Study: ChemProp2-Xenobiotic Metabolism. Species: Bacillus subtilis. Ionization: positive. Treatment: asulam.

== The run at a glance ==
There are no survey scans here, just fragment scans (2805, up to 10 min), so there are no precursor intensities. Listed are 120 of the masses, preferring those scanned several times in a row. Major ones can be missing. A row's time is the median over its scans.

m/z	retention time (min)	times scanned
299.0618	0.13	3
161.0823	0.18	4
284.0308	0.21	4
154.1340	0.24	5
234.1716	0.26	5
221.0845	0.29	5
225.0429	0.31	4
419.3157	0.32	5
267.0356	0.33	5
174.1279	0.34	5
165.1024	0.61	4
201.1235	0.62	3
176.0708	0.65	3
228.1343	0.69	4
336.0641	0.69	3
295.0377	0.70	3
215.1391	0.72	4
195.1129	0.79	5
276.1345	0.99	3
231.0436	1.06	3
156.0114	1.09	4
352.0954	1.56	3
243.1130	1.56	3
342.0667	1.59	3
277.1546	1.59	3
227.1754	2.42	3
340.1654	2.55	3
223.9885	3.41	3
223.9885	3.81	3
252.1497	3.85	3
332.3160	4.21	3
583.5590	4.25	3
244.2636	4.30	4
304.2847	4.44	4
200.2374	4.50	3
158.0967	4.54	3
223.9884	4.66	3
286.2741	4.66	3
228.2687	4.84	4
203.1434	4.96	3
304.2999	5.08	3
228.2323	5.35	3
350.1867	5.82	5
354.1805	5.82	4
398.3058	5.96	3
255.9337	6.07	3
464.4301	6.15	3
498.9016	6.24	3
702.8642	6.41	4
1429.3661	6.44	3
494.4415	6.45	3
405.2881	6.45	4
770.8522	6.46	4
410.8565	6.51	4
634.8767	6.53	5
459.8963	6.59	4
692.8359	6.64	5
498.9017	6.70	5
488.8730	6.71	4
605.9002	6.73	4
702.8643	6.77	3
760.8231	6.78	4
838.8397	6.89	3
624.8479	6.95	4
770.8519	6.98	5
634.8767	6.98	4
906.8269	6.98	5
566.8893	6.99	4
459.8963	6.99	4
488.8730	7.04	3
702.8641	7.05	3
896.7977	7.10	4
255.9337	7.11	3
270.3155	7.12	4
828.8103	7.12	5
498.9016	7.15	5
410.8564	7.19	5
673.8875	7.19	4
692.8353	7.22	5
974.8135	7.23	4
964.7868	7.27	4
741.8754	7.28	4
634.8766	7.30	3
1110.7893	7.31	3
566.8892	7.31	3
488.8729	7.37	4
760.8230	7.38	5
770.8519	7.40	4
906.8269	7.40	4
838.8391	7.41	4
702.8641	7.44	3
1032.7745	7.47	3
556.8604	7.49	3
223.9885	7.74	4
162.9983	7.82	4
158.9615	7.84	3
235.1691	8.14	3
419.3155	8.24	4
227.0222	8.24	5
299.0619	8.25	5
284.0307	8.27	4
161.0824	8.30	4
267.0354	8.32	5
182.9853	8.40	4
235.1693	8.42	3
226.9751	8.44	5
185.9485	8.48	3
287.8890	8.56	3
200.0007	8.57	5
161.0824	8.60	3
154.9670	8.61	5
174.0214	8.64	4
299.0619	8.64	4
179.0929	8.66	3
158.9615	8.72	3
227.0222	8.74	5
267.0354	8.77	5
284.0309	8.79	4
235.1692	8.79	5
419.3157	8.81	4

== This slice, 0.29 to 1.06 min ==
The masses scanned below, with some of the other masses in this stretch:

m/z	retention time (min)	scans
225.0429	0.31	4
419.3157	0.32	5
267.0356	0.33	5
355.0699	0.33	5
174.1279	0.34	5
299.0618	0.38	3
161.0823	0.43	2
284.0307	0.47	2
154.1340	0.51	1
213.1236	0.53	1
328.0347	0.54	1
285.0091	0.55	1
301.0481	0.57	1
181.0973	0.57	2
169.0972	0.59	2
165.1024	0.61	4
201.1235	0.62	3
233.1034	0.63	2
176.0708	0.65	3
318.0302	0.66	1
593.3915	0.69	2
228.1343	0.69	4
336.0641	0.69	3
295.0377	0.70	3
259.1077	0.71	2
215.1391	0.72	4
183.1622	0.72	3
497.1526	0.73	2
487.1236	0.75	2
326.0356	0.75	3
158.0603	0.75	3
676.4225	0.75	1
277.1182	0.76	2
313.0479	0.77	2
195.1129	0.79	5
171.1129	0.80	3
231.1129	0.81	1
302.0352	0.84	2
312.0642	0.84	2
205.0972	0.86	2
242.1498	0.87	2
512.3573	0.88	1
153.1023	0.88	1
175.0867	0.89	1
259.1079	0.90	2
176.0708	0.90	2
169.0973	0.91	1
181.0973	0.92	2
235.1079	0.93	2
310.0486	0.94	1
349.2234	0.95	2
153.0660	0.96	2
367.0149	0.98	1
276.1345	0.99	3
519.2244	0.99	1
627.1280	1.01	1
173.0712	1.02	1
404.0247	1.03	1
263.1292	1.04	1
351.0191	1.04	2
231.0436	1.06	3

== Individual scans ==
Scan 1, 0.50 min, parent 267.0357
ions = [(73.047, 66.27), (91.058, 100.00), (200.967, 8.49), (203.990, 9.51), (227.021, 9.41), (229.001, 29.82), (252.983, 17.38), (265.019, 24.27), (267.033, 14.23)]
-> Likely iron adduct ion: FeC8H19O4S+. This scan alone may not settle the call. Confidence 0.79.

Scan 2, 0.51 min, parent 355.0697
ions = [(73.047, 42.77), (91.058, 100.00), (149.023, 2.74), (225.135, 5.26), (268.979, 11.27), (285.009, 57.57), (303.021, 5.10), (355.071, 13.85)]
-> Reads as siloxane background ion. Confidence 0.95.

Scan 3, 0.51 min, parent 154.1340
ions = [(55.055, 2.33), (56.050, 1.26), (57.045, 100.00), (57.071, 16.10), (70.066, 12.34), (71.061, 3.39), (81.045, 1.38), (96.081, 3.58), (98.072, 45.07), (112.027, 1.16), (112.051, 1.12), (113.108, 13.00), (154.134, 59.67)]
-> Ion C8H16N3+, likely [M+H]+ of C8H15N3; structure open. Confidence 0.90.
Assigned peaks: 154.134: C8H16N3+ (precursor); 113.108: C6H13N2+ (C2H3N lost); 98.072: C4H8N3+ (C4H8 lost); 70.066: C4H8N+ (C4H8N2 lost); 57.071: C4H9+ (C4H7N3 lost); 57.045: C2H5N2+ (C6H11N lost)

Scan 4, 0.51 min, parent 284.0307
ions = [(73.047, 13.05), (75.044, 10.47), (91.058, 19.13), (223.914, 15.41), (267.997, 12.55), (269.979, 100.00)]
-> Reads as inorganic or metal-containing ion. This scan alone may not settle the call. Confidence 0.74.

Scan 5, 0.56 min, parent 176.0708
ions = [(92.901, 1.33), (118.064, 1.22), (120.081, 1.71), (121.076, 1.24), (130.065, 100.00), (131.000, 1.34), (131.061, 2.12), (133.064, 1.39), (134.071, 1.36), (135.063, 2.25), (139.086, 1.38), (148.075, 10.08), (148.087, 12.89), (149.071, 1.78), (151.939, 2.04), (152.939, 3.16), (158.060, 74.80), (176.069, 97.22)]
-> Indole-3-acetic acid, C10H9NO2, [M+H]+, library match (level 2). SMILES O=C(O)Cc1c[nH]c2ccccc12.
Assigned peaks: 176.069: C10H10NO2+ (precursor); 158.060: C10H8NO+ (H2O lost); 148.075: C9H10NO+ (CO lost); 130.065: C9H8N+ indolylmethyl (quinolinium); 120.081: C8H10N+ (C2O2 lost); 118.064: C8H8N+ (C2H2O2 lost)

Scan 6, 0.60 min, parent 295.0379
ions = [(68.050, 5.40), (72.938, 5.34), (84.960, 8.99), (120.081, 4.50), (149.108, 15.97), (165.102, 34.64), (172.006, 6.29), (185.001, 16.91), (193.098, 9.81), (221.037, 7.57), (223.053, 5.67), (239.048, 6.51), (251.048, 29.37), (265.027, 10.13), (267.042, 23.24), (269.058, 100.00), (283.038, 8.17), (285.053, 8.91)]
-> Likely iron adduct ion: FeC11H15N2O4+. This scan alone may not settle the call. Confidence 0.76.

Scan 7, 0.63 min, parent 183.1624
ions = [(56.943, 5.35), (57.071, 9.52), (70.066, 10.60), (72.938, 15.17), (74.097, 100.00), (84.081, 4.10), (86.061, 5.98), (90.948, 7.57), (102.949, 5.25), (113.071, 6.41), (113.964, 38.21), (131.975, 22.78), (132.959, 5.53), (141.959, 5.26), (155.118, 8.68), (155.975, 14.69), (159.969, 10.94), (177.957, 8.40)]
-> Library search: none. No confident formula.

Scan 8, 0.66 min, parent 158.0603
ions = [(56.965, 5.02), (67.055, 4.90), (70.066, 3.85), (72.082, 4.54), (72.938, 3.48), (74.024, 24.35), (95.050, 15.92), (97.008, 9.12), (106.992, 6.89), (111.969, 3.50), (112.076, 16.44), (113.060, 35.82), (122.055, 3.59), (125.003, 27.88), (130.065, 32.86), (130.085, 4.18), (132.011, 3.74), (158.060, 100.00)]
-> Tentative composition C10H8NO+.

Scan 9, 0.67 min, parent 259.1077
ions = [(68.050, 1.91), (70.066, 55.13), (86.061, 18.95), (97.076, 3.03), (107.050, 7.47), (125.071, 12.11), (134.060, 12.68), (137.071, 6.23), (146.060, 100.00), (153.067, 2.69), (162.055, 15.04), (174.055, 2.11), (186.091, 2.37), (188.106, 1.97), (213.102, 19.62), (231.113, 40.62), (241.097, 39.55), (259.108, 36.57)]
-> Ion C14H15N2O3+, likely [M+H]+ of C14H14N2O3; structure open. Confidence 0.81.
Assigned peaks: 259.108: C14H15N2O3+ (precursor); 241.097: C14H13N2O2+ (H2O lost); 231.113: C13H15N2O2+ (CO lost); 213.102: C13H13N2O+ (CH2O2 lost); 162.055: C9H8NO2+ (C5H7NO lost); 146.060: C9H8NO+; 137.071: C7H9N2O+; 134.060: C8H8NO+; 125.071: C6H9N2O+; 107.050: C7H7O+; 86.061: C4H8NO+; 70.066: C4H8N+
Structure candidates for C14H14N2O3 [M+H]+, most likely first: O=C1NC(=Cc2ccc(O)cc2)C(=O)N2CCCC12 (in silico) (13%); O=C1C(=Cc2ccccc2)NC(=O)C2(O)CCCN12 (3%); not listed (84%)

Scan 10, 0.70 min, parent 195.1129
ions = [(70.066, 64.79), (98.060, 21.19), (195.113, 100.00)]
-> [M+H]+ of C10H14N2O2; a weak lead is O=C1C2CCCN2C(=O)C2CCCN12 or something close to it. Confidence 0.68.
Assigned peaks: 195.113: C10H15N2O2+ (precursor); 98.060: C5H8NO+ (C5H7NO lost); 70.066: C4H8N+

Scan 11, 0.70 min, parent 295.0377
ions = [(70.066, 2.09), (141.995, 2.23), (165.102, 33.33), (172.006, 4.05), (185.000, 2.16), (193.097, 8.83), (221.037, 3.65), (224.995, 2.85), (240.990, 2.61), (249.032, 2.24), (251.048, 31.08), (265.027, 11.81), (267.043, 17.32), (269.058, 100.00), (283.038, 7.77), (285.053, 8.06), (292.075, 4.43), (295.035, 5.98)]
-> Likely iron adduct ion: FeC11H15N2O4+. This scan alone may not settle the call. Confidence 0.73.

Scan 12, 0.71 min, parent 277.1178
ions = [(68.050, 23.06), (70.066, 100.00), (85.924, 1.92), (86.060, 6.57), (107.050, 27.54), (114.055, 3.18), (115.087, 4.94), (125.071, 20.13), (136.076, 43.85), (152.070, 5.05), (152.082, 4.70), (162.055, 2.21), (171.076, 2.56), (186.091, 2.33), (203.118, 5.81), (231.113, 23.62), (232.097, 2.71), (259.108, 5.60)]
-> Ion C14H17N2O4+, likely [M+H]+ of C14H16N2O4; structure open. Confidence 0.85.
Assigned peaks: 259.108: C14H15N2O3+ (H2O lost); 231.113: C13H15N2O2+ (CH2O2 lost); 203.118: C12H15N2O+ (C2H2O3 lost); 152.070: C8H10NO2+; 136.076: C8H10NO+; 125.071: C6H9N2O+; 115.087: C5H11N2O+; 107.050: C7H7O+; 86.060: C4H8NO+; 70.066: C4H8N+; 68.050: C4H6N+

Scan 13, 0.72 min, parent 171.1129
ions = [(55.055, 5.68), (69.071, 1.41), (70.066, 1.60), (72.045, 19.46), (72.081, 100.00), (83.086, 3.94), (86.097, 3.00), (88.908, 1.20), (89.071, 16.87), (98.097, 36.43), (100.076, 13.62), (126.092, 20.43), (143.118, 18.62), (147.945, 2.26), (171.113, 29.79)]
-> Ion C8H15N2O2+, likely [M+H]+ of C8H14N2O2; structure open. Confidence 0.89.
Assigned peaks: 171.113: C8H15N2O2+ (precursor); 143.118: C7H15N2O+ (CO lost); 126.092: C7H12NO+ (CH3NO lost); 100.076: C5H10NO+ (C3H5NO lost); 98.097: C6H12N+ (C2H3NO2 lost); 89.071: C3H9N2O+ (C5H6O lost); 72.081: C4H10N+ (C4H5NO2 lost); 72.045: C3H6NO+ (C5H9NO lost); 55.055: C4H7+
Structure candidates for C8H14N2O2 [M+H]+, most likely first: 2-methyl-5-propan-2-yl-2,5-dihydropyrazine-3,6-diol, CC1N=C(O)C(C(C)C)N=C1O (42%); 3-methyl-6-propylpiperazine-2,5-dione, CCCC1NC(=O)C(C)NC1=O (7%); 2-(2-hydroxyethyl)-4-propyl-1,4-dihydroimidazol-5-one, CCCC1N=C(CCO)NC1=O (3%); not listed (48%)

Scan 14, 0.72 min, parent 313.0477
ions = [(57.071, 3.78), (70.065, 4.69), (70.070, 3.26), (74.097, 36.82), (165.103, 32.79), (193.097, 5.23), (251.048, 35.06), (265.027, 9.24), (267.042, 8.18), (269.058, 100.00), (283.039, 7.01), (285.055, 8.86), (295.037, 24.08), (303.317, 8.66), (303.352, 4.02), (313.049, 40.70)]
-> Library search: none. No confident formula. Mass differences fit H2O to 295.037, CO2 to 269.058. Fragments with one fitting formula: 74.097 C4H12N+.

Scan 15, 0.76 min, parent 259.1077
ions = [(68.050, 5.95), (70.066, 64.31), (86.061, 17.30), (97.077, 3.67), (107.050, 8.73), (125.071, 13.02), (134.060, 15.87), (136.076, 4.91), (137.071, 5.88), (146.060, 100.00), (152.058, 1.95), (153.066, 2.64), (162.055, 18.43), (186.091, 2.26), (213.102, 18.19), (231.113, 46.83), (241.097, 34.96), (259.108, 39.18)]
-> Ion C14H15N2O3+, likely [M+H]+ of C14H14N2O3; structure open. Confidence 0.81.
Assigned peaks: 259.108: C14H15N2O3+ (precursor); 241.097: C14H13N2O2+ (H2O lost); 231.113: C13H15N2O2+ (CO lost); 213.102: C13H13N2O+ (CH2O2 lost); 162.055: C9H8NO2+ (C5H7NO lost); 146.060: C9H8NO+; 137.071: C7H9N2O+; 136.076: C8H10NO+; 134.060: C8H8NO+; 125.071: C6H9N2O+; 107.050: C7H7O+; 86.061: C4H8NO+; 70.066: C4H8N+; 68.050: C4H6N+
Structure candidates for C14H14N2O3 [M+H]+, most likely first: O=C1NC(=Cc2ccc(O)cc2)C(=O)N2CCCC12 (in silico) (13%); O=C1C(=Cc2ccccc2)NC(=O)C2(O)CCCN12 (3%); not listed (84%)

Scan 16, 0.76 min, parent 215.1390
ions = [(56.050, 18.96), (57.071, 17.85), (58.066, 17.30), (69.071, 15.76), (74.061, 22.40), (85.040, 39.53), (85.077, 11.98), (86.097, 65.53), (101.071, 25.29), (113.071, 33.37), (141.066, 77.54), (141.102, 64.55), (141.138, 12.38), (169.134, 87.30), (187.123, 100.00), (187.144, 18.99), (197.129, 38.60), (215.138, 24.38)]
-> Ion C10H19N2O3+, likely [M+H]+ of C10H18N2O3; structure open. Confidence 0.97.
Assigned peaks: 215.138: C10H19N2O3+ (precursor); 197.129: C10H17N2O2+ (H2O lost); 187.144: C9H19N2O2+ (CO lost); 169.134: C9H17N2O+ (CH2O2 lost); 141.138: C8H17N2+ (C2H2O3 lost); 141.102: C7H13N2O+ (C3H6O2 lost); 141.066: C6H9N2O2+ (C4H10O lost); 113.071: C5H9N2O+; 101.071: C4H9N2O+; 86.097: C5H12N+; 85.077: C4H9N2+; 85.040: C3H5N2O+; 74.061: C3H8NO+; 69.071: C5H9+; 58.066: C3H8N+; 57.071: C4H9+; 56.050: C3H6N+
Structure candidates for C10H18N2O3 [M+H]+, most likely first: CC(C)CC1NC(=O)C(C(C)O)NC1=O (16%); 3-butan-2-yl-6-(1-hydroxyethyl)piperazine-2,5-dione, CCC(C)C1NC(=O)C(C(C)O)NC1=O (in silico) (10%); not listed (74%)

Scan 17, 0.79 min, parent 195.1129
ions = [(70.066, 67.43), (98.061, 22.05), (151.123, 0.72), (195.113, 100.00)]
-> [M+H]+ of C10H14N2O2; a weak lead is O=C1C2CCCN2C(=O)C2CCCN12 or something close to it. Confidence 0.65.
Assigned peaks: 195.113: C10H15N2O2+ (precursor); 98.061: C5H8NO+ (C5H7NO lost); 70.066: C4H8N+

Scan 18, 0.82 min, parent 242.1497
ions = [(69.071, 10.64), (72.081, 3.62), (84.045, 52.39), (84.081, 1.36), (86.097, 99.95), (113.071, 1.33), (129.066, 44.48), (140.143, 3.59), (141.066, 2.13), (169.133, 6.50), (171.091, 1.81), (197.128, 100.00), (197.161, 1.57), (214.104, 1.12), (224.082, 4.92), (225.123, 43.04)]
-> [M+H]+ of C11H19N3O3; a weak lead is CC(C)CC1NC(=O)C(CCC(N)=O)NC1=O or something close to it. Confidence 0.63.
Assigned peaks: 225.123: C11H17N2O3+ (NH3 lost); 197.128: C10H17N2O2+ (CH3NO lost); 169.133: C9H17N2O+ (C2H3NO2 lost); 129.066: C5H9N2O2+; 86.097: C5H12N+; 84.045: C4H6NO+; 69.071: C5H9+

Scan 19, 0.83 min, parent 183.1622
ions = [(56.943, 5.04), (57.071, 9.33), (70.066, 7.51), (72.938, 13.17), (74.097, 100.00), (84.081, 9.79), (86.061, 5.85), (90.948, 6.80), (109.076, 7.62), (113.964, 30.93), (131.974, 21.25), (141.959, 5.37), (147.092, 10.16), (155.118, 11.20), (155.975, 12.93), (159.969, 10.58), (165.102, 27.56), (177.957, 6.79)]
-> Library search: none. No confident formula. Fragments with one fitting formula: 109.076 C6H9N2+, 84.081 C5H10N+.

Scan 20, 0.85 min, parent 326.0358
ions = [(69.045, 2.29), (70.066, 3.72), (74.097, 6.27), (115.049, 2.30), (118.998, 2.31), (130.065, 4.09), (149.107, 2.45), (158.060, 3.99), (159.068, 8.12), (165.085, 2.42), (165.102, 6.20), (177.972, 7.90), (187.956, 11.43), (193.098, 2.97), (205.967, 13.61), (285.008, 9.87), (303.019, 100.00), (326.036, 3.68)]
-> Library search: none. No confident formula. Fragments with one fitting formula: 74.097 C4H12N+.

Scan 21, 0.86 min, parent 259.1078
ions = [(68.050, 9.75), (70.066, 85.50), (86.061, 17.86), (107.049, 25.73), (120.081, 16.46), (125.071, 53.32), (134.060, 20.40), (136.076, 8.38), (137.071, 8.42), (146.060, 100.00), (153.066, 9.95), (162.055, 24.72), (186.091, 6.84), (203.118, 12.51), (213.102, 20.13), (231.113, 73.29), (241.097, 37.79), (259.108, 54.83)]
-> Ion C14H15N2O3+, likely [M+H]+ of C14H14N2O3; structure open. Confidence 0.81.
Assigned peaks: 259.108: C14H15N2O3+ (precursor); 241.097: C14H13N2O2+ (H2O lost); 231.113: C13H15N2O2+ (CO lost); 213.102: C13H13N2O+ (CH2O2 lost); 203.118: C12H15N2O+ (C2O2 lost); 186.091: C12H12NO+ (C2H3NO2 lost); 162.055: C9H8NO2+ (C5H7NO lost); 153.066: C7H9N2O2+; 146.060: C9H8NO+; 137.071: C7H9N2O+; 136.076: C8H10NO+; 134.060: C8H8NO+; 125.071: C6H9N2O+; 120.081: C8H10N+; 107.049: C7H7O+; 86.061: C4H8NO+; 70.066: C4H8N+; 68.050: C4H6N+
Structure candidates for C14H14N2O3 [M+H]+, most likely first: O=C1NC(=Cc2ccc(O)cc2)C(=O)N2CCCC12 (in silico) (13%); O=C1C(=Cc2ccccc2)NC(=O)C2(O)CCCN12 (3%); not listed (84%)

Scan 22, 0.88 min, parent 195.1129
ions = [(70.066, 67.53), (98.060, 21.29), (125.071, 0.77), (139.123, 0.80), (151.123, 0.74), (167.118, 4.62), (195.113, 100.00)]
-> [M+H]+ of C10H14N2O2; probably O=C1C2CCCN2C(=O)C2CCCN12 or a near isomer. Confidence 0.75.
Assigned peaks: 195.113: C10H15N2O2+ (precursor); 167.118: C9H15N2O+ (CO lost); 98.060: C5H8NO+ (C5H7NO lost); 70.066: C4H8N+

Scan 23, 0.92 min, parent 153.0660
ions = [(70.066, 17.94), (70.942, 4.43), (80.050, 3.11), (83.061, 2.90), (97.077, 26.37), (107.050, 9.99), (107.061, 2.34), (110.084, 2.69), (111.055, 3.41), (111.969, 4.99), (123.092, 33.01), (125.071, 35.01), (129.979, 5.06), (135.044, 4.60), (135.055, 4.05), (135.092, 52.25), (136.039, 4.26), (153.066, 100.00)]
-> Ion formula C7H9N2O2+; adduct and structure open.

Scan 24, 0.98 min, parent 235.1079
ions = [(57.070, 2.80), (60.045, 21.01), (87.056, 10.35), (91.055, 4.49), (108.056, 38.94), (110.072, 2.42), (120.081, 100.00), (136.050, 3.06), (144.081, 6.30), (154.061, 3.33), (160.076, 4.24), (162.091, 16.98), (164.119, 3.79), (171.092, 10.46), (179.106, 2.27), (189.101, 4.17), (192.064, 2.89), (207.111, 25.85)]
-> [M+H]+ of C12H14N2O3; a weak lead is CYCLO(-PHE-SER), O=C1NC(Cc2ccccc2)C(=O)NC1CO or something close to it. Confidence 0.53. Likely class: Carboxylic acids and derivatives.
Assigned peaks: 171.092: C11H11N2+ (CH2O2 + H2O lost); 162.091: C10H12NO+ (C2H3NO2 lost); 160.076: C10H10NO+ (C2H5NO2 lost); 144.081: C10H10N+ (C2H5NO3 lost); 120.081: C8H10N+; 91.055: C7H7+; 87.056: C3H7N2O+; 60.045: C2H6NO+

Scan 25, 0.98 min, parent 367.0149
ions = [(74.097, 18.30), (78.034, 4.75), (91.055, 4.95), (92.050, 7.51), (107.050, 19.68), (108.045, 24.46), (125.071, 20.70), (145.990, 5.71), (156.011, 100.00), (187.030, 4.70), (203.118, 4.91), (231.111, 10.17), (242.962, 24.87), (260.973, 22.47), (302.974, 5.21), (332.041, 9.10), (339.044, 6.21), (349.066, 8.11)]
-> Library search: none. No confident formula. Fragments with one fitting formula: 125.071 C6H9N2O+, 108.045 C6H6NO+, 107.050 C7H7O+, 92.050 C6H6N+.

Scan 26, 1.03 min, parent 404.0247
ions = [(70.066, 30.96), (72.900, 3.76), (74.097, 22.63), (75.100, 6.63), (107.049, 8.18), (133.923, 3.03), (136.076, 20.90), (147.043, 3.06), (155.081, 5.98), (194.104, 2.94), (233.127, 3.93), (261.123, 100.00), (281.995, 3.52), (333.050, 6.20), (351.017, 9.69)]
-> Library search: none. No confident formula. Fragments with one fitting formula: 155.081 C7H11N2O2+, 136.076 C8H10NO+, 107.049 C7H7O+, 74.097 C4H12N+, 70.066 C4H8N+. Often a marker: 136.076 (tyrosine immonium), 70.066 (proline immonium); isomers are possible.

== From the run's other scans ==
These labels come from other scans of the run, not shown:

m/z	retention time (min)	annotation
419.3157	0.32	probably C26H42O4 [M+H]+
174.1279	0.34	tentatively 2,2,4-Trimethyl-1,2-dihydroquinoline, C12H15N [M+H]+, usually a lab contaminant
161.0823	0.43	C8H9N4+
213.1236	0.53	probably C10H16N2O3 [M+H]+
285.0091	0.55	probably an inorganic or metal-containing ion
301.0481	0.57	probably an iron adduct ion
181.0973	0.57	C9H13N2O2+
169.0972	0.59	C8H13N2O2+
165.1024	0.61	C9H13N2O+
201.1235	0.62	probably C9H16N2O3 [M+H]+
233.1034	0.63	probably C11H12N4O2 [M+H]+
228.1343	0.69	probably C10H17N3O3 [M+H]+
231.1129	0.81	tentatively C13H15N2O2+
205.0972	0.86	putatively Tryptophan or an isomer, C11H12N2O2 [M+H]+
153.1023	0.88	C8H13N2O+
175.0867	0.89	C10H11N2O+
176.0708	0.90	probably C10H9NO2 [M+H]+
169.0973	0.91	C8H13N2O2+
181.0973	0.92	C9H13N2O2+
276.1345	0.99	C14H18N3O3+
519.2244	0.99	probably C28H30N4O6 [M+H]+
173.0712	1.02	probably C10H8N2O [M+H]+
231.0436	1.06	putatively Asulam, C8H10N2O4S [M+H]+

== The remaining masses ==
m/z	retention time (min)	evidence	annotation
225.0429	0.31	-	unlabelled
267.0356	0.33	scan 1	probably an iron adduct ion
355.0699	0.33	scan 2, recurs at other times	probably a siloxane background ion (perhaps background, or a peak's tail)
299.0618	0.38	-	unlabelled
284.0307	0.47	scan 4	probably an inorganic or metal-containing ion
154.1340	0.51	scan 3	probably C8H15N3 [M+H]+
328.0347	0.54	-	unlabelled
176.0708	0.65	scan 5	putatively Indole-3-acetic acid, C10H9NO2 [M+H]+
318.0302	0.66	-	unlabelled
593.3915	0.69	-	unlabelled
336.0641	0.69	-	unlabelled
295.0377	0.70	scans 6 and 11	probably an iron adduct ion
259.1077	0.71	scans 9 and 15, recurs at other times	probably C14H14N2O3 [M+H]+ (perhaps background, or a peak's tail)
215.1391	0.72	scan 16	probably C10H18N2O3 [M+H]+
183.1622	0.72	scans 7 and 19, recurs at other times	unlabelled (perhaps background, or a peak's tail)
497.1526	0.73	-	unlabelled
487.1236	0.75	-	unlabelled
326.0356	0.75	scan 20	unlabelled
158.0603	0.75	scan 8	tentatively C10H8NO+
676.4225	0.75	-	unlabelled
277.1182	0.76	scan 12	probably C14H16N2O4 [M+H]+
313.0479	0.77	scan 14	unlabelled
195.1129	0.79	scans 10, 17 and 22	likely O=C1C2CCCN2C(=O)C2CCCN12 or an isomer, C10H14N2O2 [M+H]+
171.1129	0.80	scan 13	probably C8H14N2O2 [M+H]+
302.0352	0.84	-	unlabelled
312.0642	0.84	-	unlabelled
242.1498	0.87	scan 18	tentatively CC(C)CC1NC(=O)C(CCC(N)=O)NC1=O or an isomer, C11H19N3O3 [M+H]+
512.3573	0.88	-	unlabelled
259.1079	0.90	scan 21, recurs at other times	probably C14H14N2O3 [M+H]+ (perhaps background, or a peak's tail)
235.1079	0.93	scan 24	tentatively CYCLO(-PHE-SER) or an isomer, C12H14N2O3 [M+H]+
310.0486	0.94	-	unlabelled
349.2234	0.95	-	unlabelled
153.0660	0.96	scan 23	probably C7H9N2O2+
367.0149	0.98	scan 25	unlabelled
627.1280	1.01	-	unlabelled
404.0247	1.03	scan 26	unlabelled
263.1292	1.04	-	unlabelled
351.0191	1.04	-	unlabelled